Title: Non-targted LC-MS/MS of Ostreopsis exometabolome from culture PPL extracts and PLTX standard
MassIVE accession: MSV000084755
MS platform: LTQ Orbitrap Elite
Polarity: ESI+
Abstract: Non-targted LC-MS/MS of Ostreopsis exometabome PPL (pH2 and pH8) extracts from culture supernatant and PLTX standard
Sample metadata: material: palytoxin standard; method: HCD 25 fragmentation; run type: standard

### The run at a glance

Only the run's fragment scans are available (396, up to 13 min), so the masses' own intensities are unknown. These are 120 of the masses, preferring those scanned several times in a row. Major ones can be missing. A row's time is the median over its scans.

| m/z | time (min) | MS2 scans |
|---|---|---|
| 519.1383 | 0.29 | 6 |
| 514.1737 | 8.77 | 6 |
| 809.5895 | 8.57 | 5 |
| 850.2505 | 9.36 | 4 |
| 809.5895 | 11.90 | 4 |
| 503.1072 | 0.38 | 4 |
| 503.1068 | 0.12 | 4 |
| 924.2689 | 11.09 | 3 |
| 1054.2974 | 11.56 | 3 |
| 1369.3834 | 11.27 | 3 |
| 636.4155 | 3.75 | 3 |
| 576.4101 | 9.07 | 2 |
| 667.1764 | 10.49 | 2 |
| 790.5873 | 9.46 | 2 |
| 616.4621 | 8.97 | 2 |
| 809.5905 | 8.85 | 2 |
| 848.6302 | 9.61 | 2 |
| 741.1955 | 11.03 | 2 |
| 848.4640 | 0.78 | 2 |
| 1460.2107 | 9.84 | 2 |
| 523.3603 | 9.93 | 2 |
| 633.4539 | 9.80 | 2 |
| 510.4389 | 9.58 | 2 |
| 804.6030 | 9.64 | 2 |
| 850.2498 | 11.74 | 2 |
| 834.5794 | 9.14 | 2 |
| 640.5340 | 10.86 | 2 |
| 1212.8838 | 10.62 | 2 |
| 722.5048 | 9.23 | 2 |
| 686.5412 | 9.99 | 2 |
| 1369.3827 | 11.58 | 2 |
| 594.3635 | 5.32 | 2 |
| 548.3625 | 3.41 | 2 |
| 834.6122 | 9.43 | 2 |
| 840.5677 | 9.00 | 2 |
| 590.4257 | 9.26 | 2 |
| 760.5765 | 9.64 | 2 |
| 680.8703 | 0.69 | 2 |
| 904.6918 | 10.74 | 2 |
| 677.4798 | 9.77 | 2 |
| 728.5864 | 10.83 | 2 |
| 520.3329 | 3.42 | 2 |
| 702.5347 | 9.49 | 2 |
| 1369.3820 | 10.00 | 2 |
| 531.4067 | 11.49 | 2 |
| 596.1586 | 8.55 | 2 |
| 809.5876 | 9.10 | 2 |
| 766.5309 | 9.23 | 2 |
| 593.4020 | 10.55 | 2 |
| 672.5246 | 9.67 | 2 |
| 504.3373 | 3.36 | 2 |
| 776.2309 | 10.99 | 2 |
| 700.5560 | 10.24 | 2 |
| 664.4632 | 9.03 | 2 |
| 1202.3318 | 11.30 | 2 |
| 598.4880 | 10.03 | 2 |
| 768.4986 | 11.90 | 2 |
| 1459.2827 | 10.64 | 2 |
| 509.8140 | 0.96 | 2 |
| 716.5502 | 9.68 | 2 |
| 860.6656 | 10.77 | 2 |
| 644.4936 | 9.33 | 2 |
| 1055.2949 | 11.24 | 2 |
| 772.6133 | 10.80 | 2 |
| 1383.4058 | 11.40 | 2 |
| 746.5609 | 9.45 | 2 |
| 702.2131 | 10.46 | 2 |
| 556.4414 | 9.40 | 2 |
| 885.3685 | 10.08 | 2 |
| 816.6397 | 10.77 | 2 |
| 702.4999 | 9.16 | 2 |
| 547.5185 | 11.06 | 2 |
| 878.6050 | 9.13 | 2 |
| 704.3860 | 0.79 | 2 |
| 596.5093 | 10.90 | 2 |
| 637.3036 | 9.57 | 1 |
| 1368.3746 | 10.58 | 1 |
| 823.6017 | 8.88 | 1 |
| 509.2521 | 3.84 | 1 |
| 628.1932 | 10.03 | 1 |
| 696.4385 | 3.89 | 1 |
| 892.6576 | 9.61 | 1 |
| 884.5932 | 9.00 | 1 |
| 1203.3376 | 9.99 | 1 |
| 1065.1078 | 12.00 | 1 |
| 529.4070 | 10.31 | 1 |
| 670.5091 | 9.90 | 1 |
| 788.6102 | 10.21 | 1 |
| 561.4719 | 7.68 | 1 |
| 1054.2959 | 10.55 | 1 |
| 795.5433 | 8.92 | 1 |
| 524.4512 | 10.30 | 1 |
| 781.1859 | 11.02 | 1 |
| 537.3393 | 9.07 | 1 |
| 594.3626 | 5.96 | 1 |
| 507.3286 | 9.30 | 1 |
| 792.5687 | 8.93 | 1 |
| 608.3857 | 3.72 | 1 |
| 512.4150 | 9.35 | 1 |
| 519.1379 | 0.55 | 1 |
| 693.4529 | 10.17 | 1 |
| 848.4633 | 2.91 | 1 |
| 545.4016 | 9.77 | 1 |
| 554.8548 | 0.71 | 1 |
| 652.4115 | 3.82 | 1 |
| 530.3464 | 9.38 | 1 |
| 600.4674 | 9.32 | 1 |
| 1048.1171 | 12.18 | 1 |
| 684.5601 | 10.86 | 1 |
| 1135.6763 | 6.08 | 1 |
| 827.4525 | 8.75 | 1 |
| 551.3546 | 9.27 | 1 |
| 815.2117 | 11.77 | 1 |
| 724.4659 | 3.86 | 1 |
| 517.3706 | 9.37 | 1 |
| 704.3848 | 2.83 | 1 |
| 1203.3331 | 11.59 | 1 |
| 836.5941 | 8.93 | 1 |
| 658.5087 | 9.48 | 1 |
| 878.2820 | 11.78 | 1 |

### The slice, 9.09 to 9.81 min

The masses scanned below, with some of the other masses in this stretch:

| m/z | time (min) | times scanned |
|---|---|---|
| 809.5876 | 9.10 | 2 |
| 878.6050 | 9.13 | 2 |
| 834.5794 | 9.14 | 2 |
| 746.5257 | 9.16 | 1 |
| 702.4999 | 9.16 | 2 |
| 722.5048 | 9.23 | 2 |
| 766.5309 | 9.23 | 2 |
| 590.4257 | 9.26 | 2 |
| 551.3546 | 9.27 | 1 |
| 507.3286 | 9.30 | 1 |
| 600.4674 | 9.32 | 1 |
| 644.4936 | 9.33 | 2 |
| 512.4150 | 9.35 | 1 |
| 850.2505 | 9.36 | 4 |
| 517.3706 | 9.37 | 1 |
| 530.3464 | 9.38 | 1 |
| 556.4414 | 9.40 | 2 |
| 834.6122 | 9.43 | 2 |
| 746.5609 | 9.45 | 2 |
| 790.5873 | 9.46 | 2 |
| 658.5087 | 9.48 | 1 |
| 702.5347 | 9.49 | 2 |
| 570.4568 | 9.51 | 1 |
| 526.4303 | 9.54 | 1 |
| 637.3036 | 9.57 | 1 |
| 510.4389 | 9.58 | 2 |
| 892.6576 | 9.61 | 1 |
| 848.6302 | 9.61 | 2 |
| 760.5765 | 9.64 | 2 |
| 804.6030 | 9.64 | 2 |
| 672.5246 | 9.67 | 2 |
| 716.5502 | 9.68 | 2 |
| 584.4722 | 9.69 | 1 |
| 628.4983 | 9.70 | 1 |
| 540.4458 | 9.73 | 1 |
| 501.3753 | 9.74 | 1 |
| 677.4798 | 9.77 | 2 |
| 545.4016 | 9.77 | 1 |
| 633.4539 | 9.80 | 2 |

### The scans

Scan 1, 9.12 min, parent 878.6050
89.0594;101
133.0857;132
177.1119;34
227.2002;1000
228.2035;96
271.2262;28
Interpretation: Likely CCCCCCCCCCCC(=O)OCCOCCOCCOCCOCCOCCOCCOCCOCCOCCOCCOCCOCCOCCOCCO or a close isomer (C42H84O17, [M+NH4]+). (p = 0.76). Likely class: Fatty Acyls.
Assigned peaks:
- 89.0594 C4H9O2+
- 227.2002 C14H27O2+

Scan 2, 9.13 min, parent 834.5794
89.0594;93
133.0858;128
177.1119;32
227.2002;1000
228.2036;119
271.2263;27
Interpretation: Likely CCCCCCCCCCCC(=O)OCCOCCOCCOCCOCCOCCOCCOCCOCCOCCOCCOCCOCCOCCO or a close isomer (C40H80O16, [M+NH4]+). (p = 0.76).
Assigned peaks:
- 89.0594 C4H9O2+
- 227.2002 C14H27O2+

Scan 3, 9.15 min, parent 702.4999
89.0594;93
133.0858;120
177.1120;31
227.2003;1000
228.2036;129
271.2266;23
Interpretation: Likely CCCCCCCCCCCC(=O)OCCOCCOCCOCCOCCOCCOCCOCCOCCOCCOCCO or a close isomer (C34H68O13, [M+NH4]+). (p = 0.76).
Assigned peaks:
- 89.0594 C4H9O2+
- 227.2003 C14H27O2+

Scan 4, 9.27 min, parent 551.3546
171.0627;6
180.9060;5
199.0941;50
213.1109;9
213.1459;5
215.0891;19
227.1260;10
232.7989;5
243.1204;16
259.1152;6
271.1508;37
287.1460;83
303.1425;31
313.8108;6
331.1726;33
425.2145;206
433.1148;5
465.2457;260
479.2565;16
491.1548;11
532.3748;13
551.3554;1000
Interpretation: C29H52NaO8+; most likely C29H52O8 as [M+Na]+. No structure assigned. (p = 0.95). Likely class: Benzene and substituted derivatives.
Assigned peaks:
- 199.0941 C8H16NaO4+
- 215.0891 C8H16NaO5+
- 243.1204 C10H20NaO5+
- 271.1508 C12H24NaO5+
- 287.1460 C12H24NaO6+
- 331.1726 C14H28NaO7+
- 425.2145 C20H34NaO8+ (loss of C9H18)
- 465.2457 C23H38NaO8+ (loss of C6H14)
- 551.3554 precursor

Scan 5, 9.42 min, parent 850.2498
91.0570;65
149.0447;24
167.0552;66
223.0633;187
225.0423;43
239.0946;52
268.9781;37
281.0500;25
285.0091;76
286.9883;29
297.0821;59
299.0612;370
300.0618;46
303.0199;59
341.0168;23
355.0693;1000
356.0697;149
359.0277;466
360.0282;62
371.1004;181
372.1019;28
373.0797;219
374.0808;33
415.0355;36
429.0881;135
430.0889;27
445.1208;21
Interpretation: Likely siloxane background ion. (p = 0.95)

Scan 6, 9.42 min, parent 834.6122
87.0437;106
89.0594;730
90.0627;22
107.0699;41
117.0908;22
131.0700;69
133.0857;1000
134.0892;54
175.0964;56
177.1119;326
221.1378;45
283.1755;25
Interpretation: [M+NH4]+ of C41H84O15; a weak lead is CCCCCCCCCCCCCOCCOCCOCCOCCOCCOCCOCCOCCOCCOCCOCCOCCOCCOCCO or something close to it. (p = 0.51). Likely class: Organooxygen compounds.
Assigned peaks:
- 87.0437 C4H7O2+
- 89.0594 C4H9O2+
- 107.0699 C4H11O3+
- 131.0700 C6H11O3+
- 175.0964 C8H15O4+
- 177.1119 C8H17O4+
- 221.1378 C10H21O5+
Structure candidates for C41H84O15 [M+NH4]+, most likely first:
- CCCCCCCCCCCCCOCCOCCOCCOCCOCCOCCOCCOCCOCCOCCOCCOCCOCCOCCO (37%)
- CC(C)CCCCCCCCCCOCCOCCOCCOCCOCCOCCOCCOCCOCCOCCOCCOCCOCCOCCO (5%)
- none of these (58%)

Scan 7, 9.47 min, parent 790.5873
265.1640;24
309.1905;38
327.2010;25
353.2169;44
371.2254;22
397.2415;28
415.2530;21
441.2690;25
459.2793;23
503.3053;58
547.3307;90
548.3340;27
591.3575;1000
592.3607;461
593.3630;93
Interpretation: C39H84NO14+; most likely C39H80O14 as [M+NH4]+. No structure assigned. A better scan would help confirm this. (p = 0.72).
Assigned peaks:
- 353.2169 C16H33O8+
- 503.3053 C22H47O12+
- 547.3307 C24H51O13+
- 591.3575 C26H55O14+ (loss of C13H29N)
Structure candidates for C39H80O14 [M+NH4]+, most likely first:
- CCCCCCCCCCCCCOCCOCCOCCOCCOCCOCCOCCOCCOCCOCCOCCOCCOCCO (22%)
- CCCCCCCCCCCC(C)OCCOCCOCCOCCOCCOCCOCCOCCOCCOCCOCCOCCOCCO (in silico) (3%)
- CC(C)CCCCCCCCCCOCCOCCOCCOCCOCCOCCOCCOCCOCCOCCOCCOCCOCCO (3%)
- none of these (72%)

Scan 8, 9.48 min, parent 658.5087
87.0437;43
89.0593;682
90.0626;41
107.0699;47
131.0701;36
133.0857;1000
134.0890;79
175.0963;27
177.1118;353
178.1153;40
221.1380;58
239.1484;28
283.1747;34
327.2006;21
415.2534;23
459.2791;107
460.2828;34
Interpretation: C33H72NO11+; most likely C33H68O11 as [M+NH4]+. No structure assigned. (p = 0.76). Likely class: Organooxygen compounds.
Assigned peaks:
- 87.0437 C4H7O2+
- 89.0593 C4H9O2+
- 107.0699 C4H11O3+
- 177.1118 C8H17O4+
- 221.1380 C10H21O5+
- 459.2791 C20H43O11+ (loss of C13H29N)
Structure candidates for C33H68O11 [M+NH4]+, most likely first:
- C13-Alcohol-10-ethoxylate, CCCCCCCCCCCCCOCCOCCOCCOCCOCCOCCOCCOCCOCCOCCO (23%)
- CCCCCCCCCCCC(C)OCCOCCOCCOCCOCCOCCOCCOCCOCCOCCO (20%)
- CC(C)CCCCCCCCCCOCCOCCOCCOCCOCCOCCOCCOCCOCCOCCO (5%)
- none of these (52%)

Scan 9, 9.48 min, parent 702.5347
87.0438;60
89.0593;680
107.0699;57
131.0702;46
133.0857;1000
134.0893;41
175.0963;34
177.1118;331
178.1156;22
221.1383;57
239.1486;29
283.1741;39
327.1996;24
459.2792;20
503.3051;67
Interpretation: Ion formula probably C35H76NO12+. (p = 0.58).
Assigned peaks:
- 87.0438 C4H7O2+
- 89.0593 C4H9O2+
- 107.0699 C4H11O3+
- 131.0702 C6H11O3+
- 177.1118 C8H17O4+
- 221.1383 C10H21O5+
- 503.3051 C22H47O12+ (loss of C13H29N)
Structure candidates for C35H72O12 [M+NH4]+, most likely first:
- CCCCCCCCCCCCCOCCOCCOCCOCCOCCOCCOCCOCCOCCOCCOCCO (41%)
- none of these (59%)

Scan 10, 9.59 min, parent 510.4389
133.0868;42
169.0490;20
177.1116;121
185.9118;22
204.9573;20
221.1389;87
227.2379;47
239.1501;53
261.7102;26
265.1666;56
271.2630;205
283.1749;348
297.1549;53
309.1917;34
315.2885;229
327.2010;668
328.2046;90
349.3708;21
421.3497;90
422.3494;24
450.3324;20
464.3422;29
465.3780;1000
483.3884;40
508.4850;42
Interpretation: C27H60NO7+; most likely C27H56O7 as [M+NH4]+. No structure assigned. A better scan would help confirm this. (p = 0.92).
Assigned peaks:
- 271.2630 C17H35O2+
- 283.1749 C12H27O7+
- 421.3497 C23H49O6+ (loss of C4H11NO)
- 465.3780 C25H53O7+ (loss of C2H7N)
Structure candidates for C27H56O7 [M+NH4]+, most likely first:
- CCCCCCCCCCCCCCCOCCOCCOCCOCCOCCOCCO (41%)
- none of these (59%)

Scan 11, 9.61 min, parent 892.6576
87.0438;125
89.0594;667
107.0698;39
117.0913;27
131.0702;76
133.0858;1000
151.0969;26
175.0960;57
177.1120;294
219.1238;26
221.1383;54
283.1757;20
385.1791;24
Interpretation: [M+NH4]+ of C44H90O16; a weak lead is CCCCCCCCCCCCCCOCCOCCOCCOCCOCCOCCOCCOCCOCCOCCOCCOCCOCCOCCOCCO or something close to it. (p = 0.52).
Assigned peaks:
- 87.0438 C4H7O2+
- 89.0594 C4H9O2+
- 131.0702 C6H11O3+
- 175.0960 C8H15O4+
- 177.1120 C8H17O4+
- 221.1383 C10H21O5+
Structure candidates for C44H90O16 [M+NH4]+, most likely first:
- CCCCCCCCCCCCCCOCCOCCOCCOCCOCCOCCOCCOCCOCCOCCOCCOCCOCCOCCOCCO (33%)
- none of these (67%)

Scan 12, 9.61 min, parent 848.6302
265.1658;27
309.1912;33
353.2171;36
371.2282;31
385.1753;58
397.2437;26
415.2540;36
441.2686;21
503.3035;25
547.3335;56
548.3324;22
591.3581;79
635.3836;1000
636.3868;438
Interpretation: C42H90NO15+; most likely C42H86O15 as [M+NH4]+. No structure assigned. (p = 0.74). Likely class: Organooxygen compounds. A better scan would help confirm this.
Assigned peaks:
- 547.3335 C24H51O13+
- 591.3581 C26H55O14+
- 635.3836 C28H59O15+
Structure candidates for C42H86O15 [M+NH4]+, most likely first:
- CCCCCCCCCCCCCCOCCOCCOCCOCCOCCOCCOCCOCCOCCOCCOCCOCCOCCOCCO (34%)
- none of these (66%)

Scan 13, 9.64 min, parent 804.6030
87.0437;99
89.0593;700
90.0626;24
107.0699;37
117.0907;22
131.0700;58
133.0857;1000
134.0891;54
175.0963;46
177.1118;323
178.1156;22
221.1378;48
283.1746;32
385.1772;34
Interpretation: Ion formula probably C40H86NO14+. (p = 0.50). Likely class: Organooxygen compounds.
Assigned peaks:
- 87.0437 C4H7O2+
- 89.0593 C4H9O2+
- 131.0700 C6H11O3+
- 175.0963 C8H15O4+
- 177.1118 C8H17O4+
- 221.1378 C10H21O5+
Structure candidates for C40H82O14 [M+NH4]+, most likely first:
- CCCCCCCCCCCCCCOCCOCCOCCOCCOCCOCCOCCOCCOCCOCCOCCOCCOCCO (42%)
- none of these (58%)

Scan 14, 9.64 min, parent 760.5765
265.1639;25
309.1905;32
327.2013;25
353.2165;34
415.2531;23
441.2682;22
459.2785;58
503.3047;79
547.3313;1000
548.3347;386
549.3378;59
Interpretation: C38H82NO13+; most likely C38H78O13 as [M+NH4]+. No structure assigned. (p = 0.75). Likely class: Organooxygen compounds. A better scan would help confirm this.
Assigned peaks:
- 459.2785 C20H43O11+
- 503.3047 C22H47O12+
- 547.3313 C24H51O13+
Structure candidates for C38H78O13 [M+NH4]+, most likely first:
- CCCCCCCCCCCCCCOCCOCCOCCOCCOCCOCCOCCOCCOCCOCCOCCOCCO (26%)
- none of these (74%)

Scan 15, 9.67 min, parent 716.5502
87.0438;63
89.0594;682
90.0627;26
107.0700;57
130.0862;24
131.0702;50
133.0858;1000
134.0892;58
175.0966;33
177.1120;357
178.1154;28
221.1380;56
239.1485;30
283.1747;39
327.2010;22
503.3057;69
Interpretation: C36H78NO12+; most likely C36H74O12 as [M+NH4]+. No structure assigned. (p = 0.76). Likely class: Organooxygen compounds.
Assigned peaks:
- 87.0438 C4H7O2+
- 89.0594 C4H9O2+
- 107.0700 C4H11O3+
- 131.0702 C6H11O3+
- 177.1120 C8H17O4+
- 221.1380 C10H21O5+
- 503.3057 C22H47O12+
Structure candidates for C36H74O12 [M+NH4]+, most likely first:
- CCCCCCCCCCCCCCOCCOCCOCCOCCOCCOCCOCCOCCOCCOCCOCCO (46%)
- none of these (54%)

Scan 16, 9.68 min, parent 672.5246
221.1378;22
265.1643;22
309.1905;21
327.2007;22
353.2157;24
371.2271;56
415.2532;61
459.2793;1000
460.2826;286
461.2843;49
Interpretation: C34H74NO11+; most likely C34H70O11 as [M+NH4]+. No structure assigned. (p = 0.86). Likely class: Organooxygen compounds. A better scan would help confirm this.
Assigned peaks:
- 371.2271 C16H35O9+
- 415.2532 C18H39O10+
- 459.2793 C20H43O11+
Structure candidates for C34H70O11 [M+NH4]+, most likely first:
- CCCCCCCCCCCCCCOCCOCCOCCOCCOCCOCCOCCOCCOCCOCCO (25%)
- CCCCCCCCCCCCC(C)OCCOCCOCCOCCOCCOCCOCCOCCOCCOCCO (in silico) (5%)
- none of these (70%)

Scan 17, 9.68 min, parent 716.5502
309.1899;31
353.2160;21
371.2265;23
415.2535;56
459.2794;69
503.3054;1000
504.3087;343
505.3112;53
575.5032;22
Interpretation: C36H78NO12+; most likely C36H74O12 as [M+NH4]+. No structure assigned. (p = 0.72). Likely class: Organooxygen compounds. A better scan would help confirm this.
Assigned peaks:
- 415.2535 C18H39O10+
- 459.2794 C20H43O11+
- 503.3054 C22H47O12+
Structure candidates for C36H74O12 [M+NH4]+, most likely first:
- CCCCCCCCCCCCCCOCCOCCOCCOCCOCCOCCOCCOCCOCCOCCOCCO (33%)
- none of these (67%)

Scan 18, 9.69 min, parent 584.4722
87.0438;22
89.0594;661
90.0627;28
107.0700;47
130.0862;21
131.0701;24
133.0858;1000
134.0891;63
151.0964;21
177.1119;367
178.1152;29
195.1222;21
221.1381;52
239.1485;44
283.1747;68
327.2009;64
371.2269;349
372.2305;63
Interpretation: [M+NH4]+ of C30H62O9; a weak lead is CCCCCCCCCCCCCCOCCOCCOCCOCCOCCOCCOCCOCCO or something close to it. (p = 0.59). Likely class: Organooxygen compounds.
Assigned peaks:
- 89.0594 C4H9O2+
- 107.0700 C4H11O3+
- 177.1119 C8H17O4+
- 221.1381 C10H21O5+
- 239.1485 C10H23O6+
- 283.1747 C12H27O7+
- 327.2009 C14H31O8+
- 371.2269 C16H35O9+

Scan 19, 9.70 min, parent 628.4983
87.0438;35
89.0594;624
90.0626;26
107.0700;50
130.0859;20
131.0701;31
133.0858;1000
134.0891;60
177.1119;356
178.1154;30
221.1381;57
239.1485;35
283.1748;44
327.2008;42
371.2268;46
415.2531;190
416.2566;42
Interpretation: C32H70NO10+; most likely C32H66O10 as [M+NH4]+. No structure assigned. (p = 0.79). Likely class: Organooxygen compounds.
Assigned peaks:
- 89.0594 C4H9O2+
- 107.0700 C4H11O3+
- 177.1119 C8H17O4+
- 221.1381 C10H21O5+
- 283.1748 C12H27O7+
- 327.2008 C14H31O8+
- 371.2268 C16H35O9+
- 415.2531 C18H39O10+
Structure candidates for C32H66O10 [M+NH4]+, most likely first:
- CCCCCCCCCCCCCCOCCOCCOCCOCCOCCOCCOCCOCCOCCO (29%)
- CCCCCCCCCCCCC(C)OCCOCCOCCOCCOCCOCCOCCOCCOCCO (in silico) (4%)
- none of these (67%)

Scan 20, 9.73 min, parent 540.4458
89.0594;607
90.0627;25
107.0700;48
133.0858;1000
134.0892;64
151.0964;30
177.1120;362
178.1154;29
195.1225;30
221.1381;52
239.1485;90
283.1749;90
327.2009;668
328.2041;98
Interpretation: C28H62NO8+; most likely C28H58O8 as [M+NH4]+. No structure assigned. (p = 0.81). Likely class: Organooxygen compounds.
Assigned peaks:
- 107.0700 C4H11O3+
- 239.1485 C10H23O6+
- 283.1749 C12H27O7+
- 327.2009 C14H31O8+
Structure candidates for C28H58O8 [M+NH4]+, most likely first:
- CCCCCCCCCCCCCCOCCOCCOCCOCCOCCOCCOCCO (51%)
- CCCCCCCCCCCCC(C)OCCOCCOCCOCCOCCOCCOCCO (in silico) (3%)
- none of these (46%)

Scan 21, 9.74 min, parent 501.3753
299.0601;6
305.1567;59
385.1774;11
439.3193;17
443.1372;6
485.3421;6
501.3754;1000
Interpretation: Ion formula probably C26H54NaO7+. (p = 0.52).
Assigned peaks:
- 305.1567 C12H26NaO7+ (loss of C14H28)
- 485.3421 C25H50NaO7+ (loss of CH4)
- 501.3754 precursor
Structure candidates for C26H54O7 [M+Na]+, most likely first:
- 3,6,9,12,15,18-Hexaoxadotriacontan-1-ol, CCCCCCCCCCCCCCOCCOCCOCCOCCOCCOCCO (46%)
- none of these (54%)

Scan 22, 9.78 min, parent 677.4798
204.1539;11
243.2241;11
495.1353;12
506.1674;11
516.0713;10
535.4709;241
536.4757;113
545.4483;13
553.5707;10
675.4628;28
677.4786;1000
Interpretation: C34H70NaO11+; most likely C34H70O11 as [M+Na]+. No structure assigned. (p = 0.84). Likely class: Organooxygen compounds. Another ion of the same compound would help confirm this.
Assigned peaks:
- 535.4709 C32H64NaO4+ (loss of C2H6O7)
- 677.4786 precursor

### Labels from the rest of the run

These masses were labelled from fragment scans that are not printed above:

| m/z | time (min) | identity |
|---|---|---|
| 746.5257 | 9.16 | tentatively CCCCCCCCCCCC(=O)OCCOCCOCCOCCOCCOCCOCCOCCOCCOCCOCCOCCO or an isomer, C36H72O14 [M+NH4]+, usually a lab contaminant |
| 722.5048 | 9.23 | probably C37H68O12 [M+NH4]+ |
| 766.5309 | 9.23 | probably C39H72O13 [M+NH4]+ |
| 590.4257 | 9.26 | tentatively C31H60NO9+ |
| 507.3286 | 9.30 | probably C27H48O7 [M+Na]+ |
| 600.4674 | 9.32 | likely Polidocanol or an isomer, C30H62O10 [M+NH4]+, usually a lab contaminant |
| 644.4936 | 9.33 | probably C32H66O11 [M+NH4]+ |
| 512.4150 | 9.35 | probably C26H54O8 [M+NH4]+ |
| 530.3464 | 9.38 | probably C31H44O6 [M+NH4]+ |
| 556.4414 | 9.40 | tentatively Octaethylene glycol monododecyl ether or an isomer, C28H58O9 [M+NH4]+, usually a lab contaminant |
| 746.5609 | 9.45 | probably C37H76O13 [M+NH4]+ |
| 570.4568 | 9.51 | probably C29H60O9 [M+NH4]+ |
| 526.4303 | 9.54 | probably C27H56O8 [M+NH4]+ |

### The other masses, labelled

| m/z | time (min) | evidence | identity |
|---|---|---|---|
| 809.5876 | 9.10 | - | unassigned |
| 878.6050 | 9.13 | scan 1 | likely CCCCCCCCCCCC(=O)OCCOCCOCCOCCOCCOCCOCCOCCOCCOCCOCCOCCOCCOCCOCCO or an isomer, C42H84O17 [M+NH4]+, usually a lab contaminant |
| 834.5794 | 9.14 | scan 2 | likely CCCCCCCCCCCC(=O)OCCOCCOCCOCCOCCOCCOCCOCCOCCOCCOCCOCCOCCOCCO or an isomer, C40H80O16 [M+NH4]+, usually a lab contaminant |
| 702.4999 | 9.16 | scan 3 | likely CCCCCCCCCCCC(=O)OCCOCCOCCOCCOCCOCCOCCOCCOCCOCCOCCO or an isomer, C34H68O13 [M+NH4]+, usually a lab contaminant |
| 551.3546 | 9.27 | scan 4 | probably C29H52O8 [M+Na]+ |
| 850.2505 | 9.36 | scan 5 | probably a siloxane background ion |
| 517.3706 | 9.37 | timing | probably [M+Na]+ of the molecule that gives 512.4150 (C26H54O8) |
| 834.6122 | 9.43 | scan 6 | tentatively CCCCCCCCCCCCCOCCOCCOCCOCCOCCOCCOCCOCCOCCOCCOCCOCCOCCOCCO or an isomer, C41H84O15 [M+NH4]+, usually a lab contaminant |
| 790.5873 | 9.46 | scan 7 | probably C39H80O14 [M+NH4]+ |
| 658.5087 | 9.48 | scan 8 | probably C33H68O11 [M+NH4]+ |
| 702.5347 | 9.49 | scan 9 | tentatively C35H76NO12+ |
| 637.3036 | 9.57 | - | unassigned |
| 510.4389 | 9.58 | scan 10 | probably C27H56O7 [M+NH4]+ |
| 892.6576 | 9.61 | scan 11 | tentatively CCCCCCCCCCCCCCOCCOCCOCCOCCOCCOCCOCCOCCOCCOCCOCCOCCOCCOCCOCCO or an isomer, C44H90O16 [M+NH4]+, usually a lab contaminant |
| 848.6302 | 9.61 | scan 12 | probably C42H86O15 [M+NH4]+, in a PEG-type series, so probably a contaminant |
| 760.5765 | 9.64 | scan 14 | probably C38H78O13 [M+NH4]+, in a PEG-type series, so probably a contaminant |
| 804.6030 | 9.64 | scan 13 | tentatively C40H86NO14+, in a PEG-type series, so probably a contaminant |
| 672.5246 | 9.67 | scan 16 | probably C34H70O11 [M+NH4]+, in a PEG-type series, so probably a contaminant |
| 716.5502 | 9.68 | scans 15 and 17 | probably C36H74O12 [M+NH4]+, in a PEG-type series, so probably a contaminant |
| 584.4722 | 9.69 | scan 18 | tentatively CCCCCCCCCCCCCCOCCOCCOCCOCCOCCOCCOCCOCCO or an isomer, C30H62O9 [M+NH4]+, usually a lab contaminant |
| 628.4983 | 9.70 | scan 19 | probably C32H66O10 [M+NH4]+, in a PEG-type series, so probably a contaminant |
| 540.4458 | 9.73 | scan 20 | probably C28H58O8 [M+NH4]+, in a PEG-type series, so probably a contaminant |
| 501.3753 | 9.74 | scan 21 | tentatively C26H54NaO7+ |
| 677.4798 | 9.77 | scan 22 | probably C34H70O11 [M+Na]+ |
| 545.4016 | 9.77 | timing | probably [M+Na]+ of the molecule that gives 540.4458 (C28H58O8), in a PEG-type series, so probably a contaminant |
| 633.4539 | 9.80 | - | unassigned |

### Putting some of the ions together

- At 9.35 min, 2 masses probably come from one molecule, C26H54O8: 512.4150 [M+NH4]+ and 517.3706 [M+Na]+.
- At 9.73 min, 2 masses probably come from one molecule, C28H58O8, in a PEG-type series, so probably a contaminant: 540.4458 [M+NH4]+ and 545.4016 [M+Na]+.